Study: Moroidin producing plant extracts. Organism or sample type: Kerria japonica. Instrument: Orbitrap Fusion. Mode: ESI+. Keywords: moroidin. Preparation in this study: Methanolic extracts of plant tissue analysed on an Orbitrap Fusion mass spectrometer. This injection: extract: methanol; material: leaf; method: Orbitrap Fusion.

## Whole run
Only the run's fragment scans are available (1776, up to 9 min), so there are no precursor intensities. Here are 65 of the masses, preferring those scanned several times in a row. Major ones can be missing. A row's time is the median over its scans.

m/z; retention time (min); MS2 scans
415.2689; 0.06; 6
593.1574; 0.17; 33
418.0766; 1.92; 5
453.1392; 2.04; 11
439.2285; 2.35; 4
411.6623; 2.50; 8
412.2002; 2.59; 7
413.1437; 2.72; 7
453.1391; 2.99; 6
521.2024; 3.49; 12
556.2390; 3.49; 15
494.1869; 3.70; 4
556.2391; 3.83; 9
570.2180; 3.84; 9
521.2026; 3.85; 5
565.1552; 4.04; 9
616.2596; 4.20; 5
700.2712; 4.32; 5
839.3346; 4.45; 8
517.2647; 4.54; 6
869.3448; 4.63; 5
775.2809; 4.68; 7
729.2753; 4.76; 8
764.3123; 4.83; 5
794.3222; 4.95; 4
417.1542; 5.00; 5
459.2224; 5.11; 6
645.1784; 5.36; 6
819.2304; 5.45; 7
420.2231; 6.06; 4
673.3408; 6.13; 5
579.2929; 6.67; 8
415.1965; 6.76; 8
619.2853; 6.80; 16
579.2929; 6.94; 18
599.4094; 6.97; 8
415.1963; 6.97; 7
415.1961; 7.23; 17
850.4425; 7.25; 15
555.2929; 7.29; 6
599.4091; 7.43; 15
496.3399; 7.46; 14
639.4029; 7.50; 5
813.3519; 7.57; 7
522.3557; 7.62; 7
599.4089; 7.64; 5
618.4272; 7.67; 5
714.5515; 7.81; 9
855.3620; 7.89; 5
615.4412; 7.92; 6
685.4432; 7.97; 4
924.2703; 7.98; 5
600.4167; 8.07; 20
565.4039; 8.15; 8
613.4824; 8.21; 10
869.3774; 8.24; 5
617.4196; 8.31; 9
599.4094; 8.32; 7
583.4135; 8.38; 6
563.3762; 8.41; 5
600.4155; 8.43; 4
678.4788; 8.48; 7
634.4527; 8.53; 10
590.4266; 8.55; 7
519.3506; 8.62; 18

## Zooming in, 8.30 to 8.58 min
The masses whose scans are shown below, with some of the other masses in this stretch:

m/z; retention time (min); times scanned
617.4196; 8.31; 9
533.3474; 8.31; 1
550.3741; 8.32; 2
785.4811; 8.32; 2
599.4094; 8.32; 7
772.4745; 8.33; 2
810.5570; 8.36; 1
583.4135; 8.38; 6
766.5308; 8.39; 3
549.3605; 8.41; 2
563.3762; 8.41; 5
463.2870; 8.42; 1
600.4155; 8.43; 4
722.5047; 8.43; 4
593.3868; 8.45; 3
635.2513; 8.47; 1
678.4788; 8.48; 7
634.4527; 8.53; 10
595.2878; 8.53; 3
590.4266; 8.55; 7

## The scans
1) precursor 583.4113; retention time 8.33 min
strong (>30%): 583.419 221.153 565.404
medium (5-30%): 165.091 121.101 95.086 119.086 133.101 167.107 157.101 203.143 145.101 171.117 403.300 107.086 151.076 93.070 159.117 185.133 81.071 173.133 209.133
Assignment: Small ions: 173.133 C13H17+, 171.117 C13H15+, 165.091 C10H13O2+, 159.117 C12H15+, 157.101 C12H13+, 151.076 C9H11O2+, 145.101 C11H13+, 133.101 C10H13+, 121.101 C9H13+, 119.086 C9H11+, 107.086 C8H11+, 95.086 C7H11+, 93.070 C7H9+. Formula: undetermined. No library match.

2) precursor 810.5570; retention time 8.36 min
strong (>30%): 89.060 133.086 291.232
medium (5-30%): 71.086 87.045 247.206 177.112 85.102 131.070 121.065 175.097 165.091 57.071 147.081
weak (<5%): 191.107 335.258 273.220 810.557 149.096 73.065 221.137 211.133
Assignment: Tentatively CCCCCCCCCc1ccc(OCCOCCOCCOCCOCCOCCOCCOCCOCCOCCOCCOCCOCCO)cc1 or a related isomer (C41H76O14, [M+NH4]+).
Ranked candidates for C41H76O14 [M+NH4]+:
CCCCCCCCCc1ccc(OCCOCCOCCOCCOCCOCCOCCOCCOCCOCCOCCOCCOCCO)cc1 0.23
CCCCCCC(C)(C)c1ccc(OCCOCCOCCOCCOCCOCCOCCOCCOCCOCCOCCOCCOCCO)cc1 0.05
CCC(C)CCC(CC)c1ccc(OCCOCCOCCOCCOCCOCCOCCOCCOCCOCCOCCOCCOCCO)cc1 0.05
CCCCCC(C)(CC)c1ccc(OCCOCCOCCOCCOCCOCCOCCOCCOCCOCCOCCOCCOCCO)cc1 0.03
not listed 0.64
Fragment ions:
57.071: C4H9+
71.086: C5H11+
85.102: C6H13+
87.045: C4H7O2+
89.060: C4H9O2+
121.065: C8H9O+
131.070: C6H11O3+
133.086: C6H13O3+
147.081: C10H11O+
149.096: C10H13O+
165.091: C10H13O2+
175.097: C8H15O4+
177.112: C8H17O4+
191.107: C12H15O2+
247.206: C17H27O+
291.232: C19H31O2+
335.258: C21H35O3+
810.557: C41H80NO14+ (precursor)

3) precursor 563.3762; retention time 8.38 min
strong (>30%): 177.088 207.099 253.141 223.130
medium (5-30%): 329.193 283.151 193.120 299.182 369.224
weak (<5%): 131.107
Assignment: Candidate ion formulas, none certain: C27H56NaO10+, score 0.66. If right, neutral C27H56O10, [M+Na]+. Assuming C27H56NaO10+: assigned ions: 329.193 C15H30NaO6+, 299.182 C14H28NaO5+, 131.107 C7H15O2+. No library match.

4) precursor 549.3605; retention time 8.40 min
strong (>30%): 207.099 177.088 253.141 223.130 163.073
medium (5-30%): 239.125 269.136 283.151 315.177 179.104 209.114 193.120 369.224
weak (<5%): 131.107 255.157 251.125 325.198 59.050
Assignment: Formula: undetermined. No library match.

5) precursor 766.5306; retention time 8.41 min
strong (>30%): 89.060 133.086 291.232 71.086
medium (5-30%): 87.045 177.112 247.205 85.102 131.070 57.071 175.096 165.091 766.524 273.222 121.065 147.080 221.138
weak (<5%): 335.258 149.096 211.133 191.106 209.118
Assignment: Tentatively CCCCCCCCCc1ccc(OCCOCCOCCOCCOCCOCCOCCOCCOCCOCCOCCOCCO)cc1 or a related isomer (C39H72O13, [M+NH4]+).
Ranked candidates for C39H72O13 [M+NH4]+:
CCCCCCCCCc1ccc(OCCOCCOCCOCCOCCOCCOCCOCCOCCOCCOCCOCCO)cc1 0.33
CCCCCCC(C)(C)c1ccc(OCCOCCOCCOCCOCCOCCOCCOCCOCCOCCOCCOCCO)cc1 0.04
not listed 0.63
Fragment ions:
57.071: C4H9+
71.086: C5H11+
85.102: C6H13+
87.045: C4H7O2+
89.060: C4H9O2+
121.065: C8H9O+
131.070: C6H11O3+
133.086: C6H13O3+
147.080: C10H11O+
149.096: C10H13O+
165.091: C10H13O2+
175.096: C8H15O4+
177.112: C8H17O4+
221.138: C10H21O5+
247.205: C17H27O+
273.222: C19H29O+
291.232: C19H31O2+
335.258: C21H35O3+
766.524: C39H76NO13+ (precursor)

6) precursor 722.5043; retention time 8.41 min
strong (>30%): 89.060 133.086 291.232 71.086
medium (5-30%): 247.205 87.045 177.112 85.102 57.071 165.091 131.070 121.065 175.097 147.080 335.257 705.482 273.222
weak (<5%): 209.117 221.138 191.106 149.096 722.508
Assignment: Tentatively CCCCCCCCCc1ccc(OCCOCCOCCOCCOCCOCCOCCOCCOCCOCCOCCO)cc1 or a related isomer (C37H68O12, [M+NH4]+). Likely class: Phenol ethers.
Ranked candidates for C37H68O12 [M+NH4]+:
CCCCCCCCCc1ccc(OCCOCCOCCOCCOCCOCCOCCOCCOCCOCCOCCO)cc1 0.37
CCCCCCC(C)(C)c1ccc(OCCOCCOCCOCCOCCOCCOCCOCCOCCOCCOCCO)cc1 0.11
CCC(C)CCC(CC)c1ccc(OCCOCCOCCOCCOCCOCCOCCOCCOCCOCCOCCO)cc1 0.06
not listed 0.46
Fragment ions:
57.071: C4H9+
71.086: C5H11+
85.102: C6H13+
87.045: C4H7O2+
89.060: C4H9O2+
121.065: C8H9O+
131.070: C6H11O3+
133.086: C6H13O3+
147.080: C10H11O+
165.091: C10H13O2+
175.097: C8H15O4+
177.112: C8H17O4+
191.106: C12H15O2+
209.117: C12H17O3+
247.205: C17H27O+
273.222: C19H29O+
291.232: C19H31O2+
722.508: C37H72NO12+ (precursor)

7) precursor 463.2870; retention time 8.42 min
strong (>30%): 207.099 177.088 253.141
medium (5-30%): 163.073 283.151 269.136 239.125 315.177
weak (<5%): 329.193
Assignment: Ion formula probably C19H39N6O7+.
Fragment ions:
163.073: C6H7N6+
177.088: C7H9N6+
207.099: C8H11N6O+
239.125: C9H15N6O2+
253.141: C10H17N6O2+
315.177: C12H23N6O4+
329.193: C13H25N6O4+

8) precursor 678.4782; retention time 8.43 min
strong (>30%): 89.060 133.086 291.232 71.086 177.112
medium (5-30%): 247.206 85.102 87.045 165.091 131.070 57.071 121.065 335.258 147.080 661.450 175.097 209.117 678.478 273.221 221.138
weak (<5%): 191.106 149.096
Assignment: Tentatively CCCCCCCCCc1ccc(OCCOCCOCCOCCOCCOCCOCCOCCOCCOCCO)cc1 or a related isomer (C35H64O11, [M+NH4]+).
Ranked candidates for C35H64O11 [M+NH4]+:
CCCCCCCCCc1ccc(OCCOCCOCCOCCOCCOCCOCCOCCOCCOCCO)cc1 0.18
CCCCCCC(C)(C)c1ccc(OCCOCCOCCOCCOCCOCCOCCOCCOCCOCCO)cc1 0.14
CC(C)CC(C)CC(C)c1ccc(OCCOCCOCCOCCOCCOCCOCCOCCOCCOCCO)cc1 0.06
not listed 0.62
Fragment ions:
57.071: C4H9+
71.086: C5H11+
85.102: C6H13+
87.045: C4H7O2+
89.060: C4H9O2+
121.065: C8H9O+
131.070: C6H11O3+
133.086: C6H13O3+
147.080: C10H11O+
165.091: C10H13O2+
175.097: C8H15O4+
177.112: C8H17O4+
191.106: C12H15O2+
209.117: C12H17O3+
221.138: C10H21O5+
247.206: C17H27O+
273.221: C19H29O+
291.232: C19H31O2+
335.258: C21H35O3+
678.478: C35H68NO11+ (precursor)

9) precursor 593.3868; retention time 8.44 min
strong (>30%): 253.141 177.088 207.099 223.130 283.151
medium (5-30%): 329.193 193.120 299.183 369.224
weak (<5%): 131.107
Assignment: Formula: undetermined. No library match.

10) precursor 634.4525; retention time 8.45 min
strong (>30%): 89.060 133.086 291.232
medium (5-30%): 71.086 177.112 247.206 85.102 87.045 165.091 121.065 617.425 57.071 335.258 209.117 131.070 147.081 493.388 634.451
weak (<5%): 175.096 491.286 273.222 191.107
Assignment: [M+NH4]+ of Nonoxynol-9 (C33H60O10); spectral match. CCCCCCCCCc1ccc(OCCOCCOCCOCCOCCOCCOCCOCCOCCO)cc1.
Fragment ions:
57.071: C4H9+ from *CCCC
71.086: C5H11+ from *CCCCC
85.102: C6H13+ from *CCCCCC
87.045: C4H7O2+
89.060: C4H9O2+ from *CCOCCO
121.065: C8H9O+
131.070: C6H11O3+
133.086: C6H13O3+ from *CCOCCOCCO
147.081: C10H11O+
165.091: C10H13O2+
175.096: C8H15O4+
177.112: C8H17O4+ from *CCOCCOCCOCCO
191.107: C12H15O2+
209.117: C12H17O3+
247.206: C17H27O+ from *CCOc1ccc(CCCCCCCCC)cc1
273.222: C19H29O+
291.232: C19H31O2+ from *CCOCCOc1ccc(CCCCCCCCC)cc1
335.258: C21H35O3+ from *CCOCCOCCOc1ccc(CCCCCCCCC)cc1
491.286: C24H43O10+ from *c1ccc(OCCOCCOCCOCCOCCOCCOCCOCCOCCO)cc1
617.425: C33H61O10+ (NH3 lost)
634.451: C33H64NO10+ (precursor)

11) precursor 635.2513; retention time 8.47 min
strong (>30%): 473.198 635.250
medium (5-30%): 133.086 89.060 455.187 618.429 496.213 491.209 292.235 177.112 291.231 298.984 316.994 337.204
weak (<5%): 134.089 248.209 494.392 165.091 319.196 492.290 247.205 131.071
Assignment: Small ions: 133.086 C6H13O3+, 89.060 C4H9O2+. Formula: undetermined. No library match.

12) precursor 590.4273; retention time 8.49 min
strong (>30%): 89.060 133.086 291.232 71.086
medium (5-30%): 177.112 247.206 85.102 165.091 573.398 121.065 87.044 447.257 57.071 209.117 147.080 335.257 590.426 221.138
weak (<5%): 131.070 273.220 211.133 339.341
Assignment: Tentatively CCCCCCCCCc1ccc(OCCOCCOCCOCCOCCOCCOCCOCCO)cc1 or a related isomer (C31H56O9, [M+NH4]+).
Ranked candidates for C31H56O9 [M+NH4]+:
CCCCCCCCCc1ccc(OCCOCCOCCOCCOCCOCCOCCOCCO)cc1 0.30
CCCCCCC(C)(C)c1ccc(OCCOCCOCCOCCOCCOCCOCCOCCO)cc1 0.20
not listed 0.50
Fragment ions:
57.071: C4H9+
71.086: C5H11+
85.102: C6H13+
87.044: C4H7O2+
121.065: C8H9O+
131.070: C6H11O3+
147.080: C10H11O+
165.091: C10H13O2+
209.117: C12H17O3+
247.206: C17H27O+
291.232: C19H31O2+
590.426: C31H60NO9+ (precursor)

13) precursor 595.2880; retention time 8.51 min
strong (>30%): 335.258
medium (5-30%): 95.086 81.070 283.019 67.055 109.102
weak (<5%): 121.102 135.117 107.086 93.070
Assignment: Likely the lipid LPI 18:3 (C27H47O12P, [M+H]+).
Fragment ions:
67.055: C5H7+
81.070: C6H9+
95.086: C7H11+
109.102: C8H13+
121.102: C9H13+
335.258: C21H35O3+

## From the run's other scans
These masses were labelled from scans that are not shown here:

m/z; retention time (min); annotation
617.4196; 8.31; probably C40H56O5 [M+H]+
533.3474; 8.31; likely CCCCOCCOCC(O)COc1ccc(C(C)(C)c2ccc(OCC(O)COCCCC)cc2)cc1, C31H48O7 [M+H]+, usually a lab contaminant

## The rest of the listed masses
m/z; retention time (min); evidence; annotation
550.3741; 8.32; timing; probably [M+NH4]+ of the molecule that gives 533.3474 (C31H48O7), usually a lab contaminant
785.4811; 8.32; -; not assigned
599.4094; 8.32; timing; probably [M+H-H2O]+ of the molecule that gives 617.4196 (C40H56O5)
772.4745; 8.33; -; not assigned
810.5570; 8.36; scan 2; tentatively CCCCCCCCCc1ccc(OCCOCCOCCOCCOCCOCCOCCOCCOCCOCCOCCOCCOCCO)cc1 or an isomer, C41H76O14 [M+NH4]+, usually a lab contaminant
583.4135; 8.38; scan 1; not assigned
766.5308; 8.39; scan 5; tentatively CCCCCCCCCc1ccc(OCCOCCOCCOCCOCCOCCOCCOCCOCCOCCOCCOCCO)cc1 or an isomer, C39H72O13 [M+NH4]+, usually a lab contaminant
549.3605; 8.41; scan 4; not assigned
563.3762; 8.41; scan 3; not assigned
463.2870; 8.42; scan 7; tentatively C19H39N6O7+
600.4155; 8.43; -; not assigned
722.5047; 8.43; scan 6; tentatively CCCCCCCCCc1ccc(OCCOCCOCCOCCOCCOCCOCCOCCOCCOCCOCCO)cc1 or an isomer, C37H68O12 [M+NH4]+, usually a lab contaminant
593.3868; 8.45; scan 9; not assigned
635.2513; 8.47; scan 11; not assigned
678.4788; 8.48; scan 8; tentatively CCCCCCCCCc1ccc(OCCOCCOCCOCCOCCOCCOCCOCCOCCOCCO)cc1 or an isomer, C35H64O11 [M+NH4]+, usually a lab contaminant
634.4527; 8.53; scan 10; putatively Nonoxynol-9, C33H60O10 [M+NH4]+, usually a lab contaminant
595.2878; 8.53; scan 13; likely LPI 18:3, C27H47O12P [M+H]+
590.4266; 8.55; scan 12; tentatively CCCCCCCCCc1ccc(OCCOCCOCCOCCOCCOCCOCCOCCO)cc1 or an isomer, C31H56O9 [M+NH4]+, usually a lab contaminant

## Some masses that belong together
- At 8.31 min, 2 masses probably come from one molecule, C40H56O5: 617.4196 [M+H]+ and 599.4094 [M+H-H2O]+.
- At 8.31 min, 2 masses probably come from one molecule, likely CCCCOCCOCC(O)COc1ccc(C(C)(C)c2ccc(OCC(O)COCCCC)cc2)cc1 (C31H48O7), usually a lab contaminant: 533.3474 [M+H]+ and 550.3741 [M+NH4]+.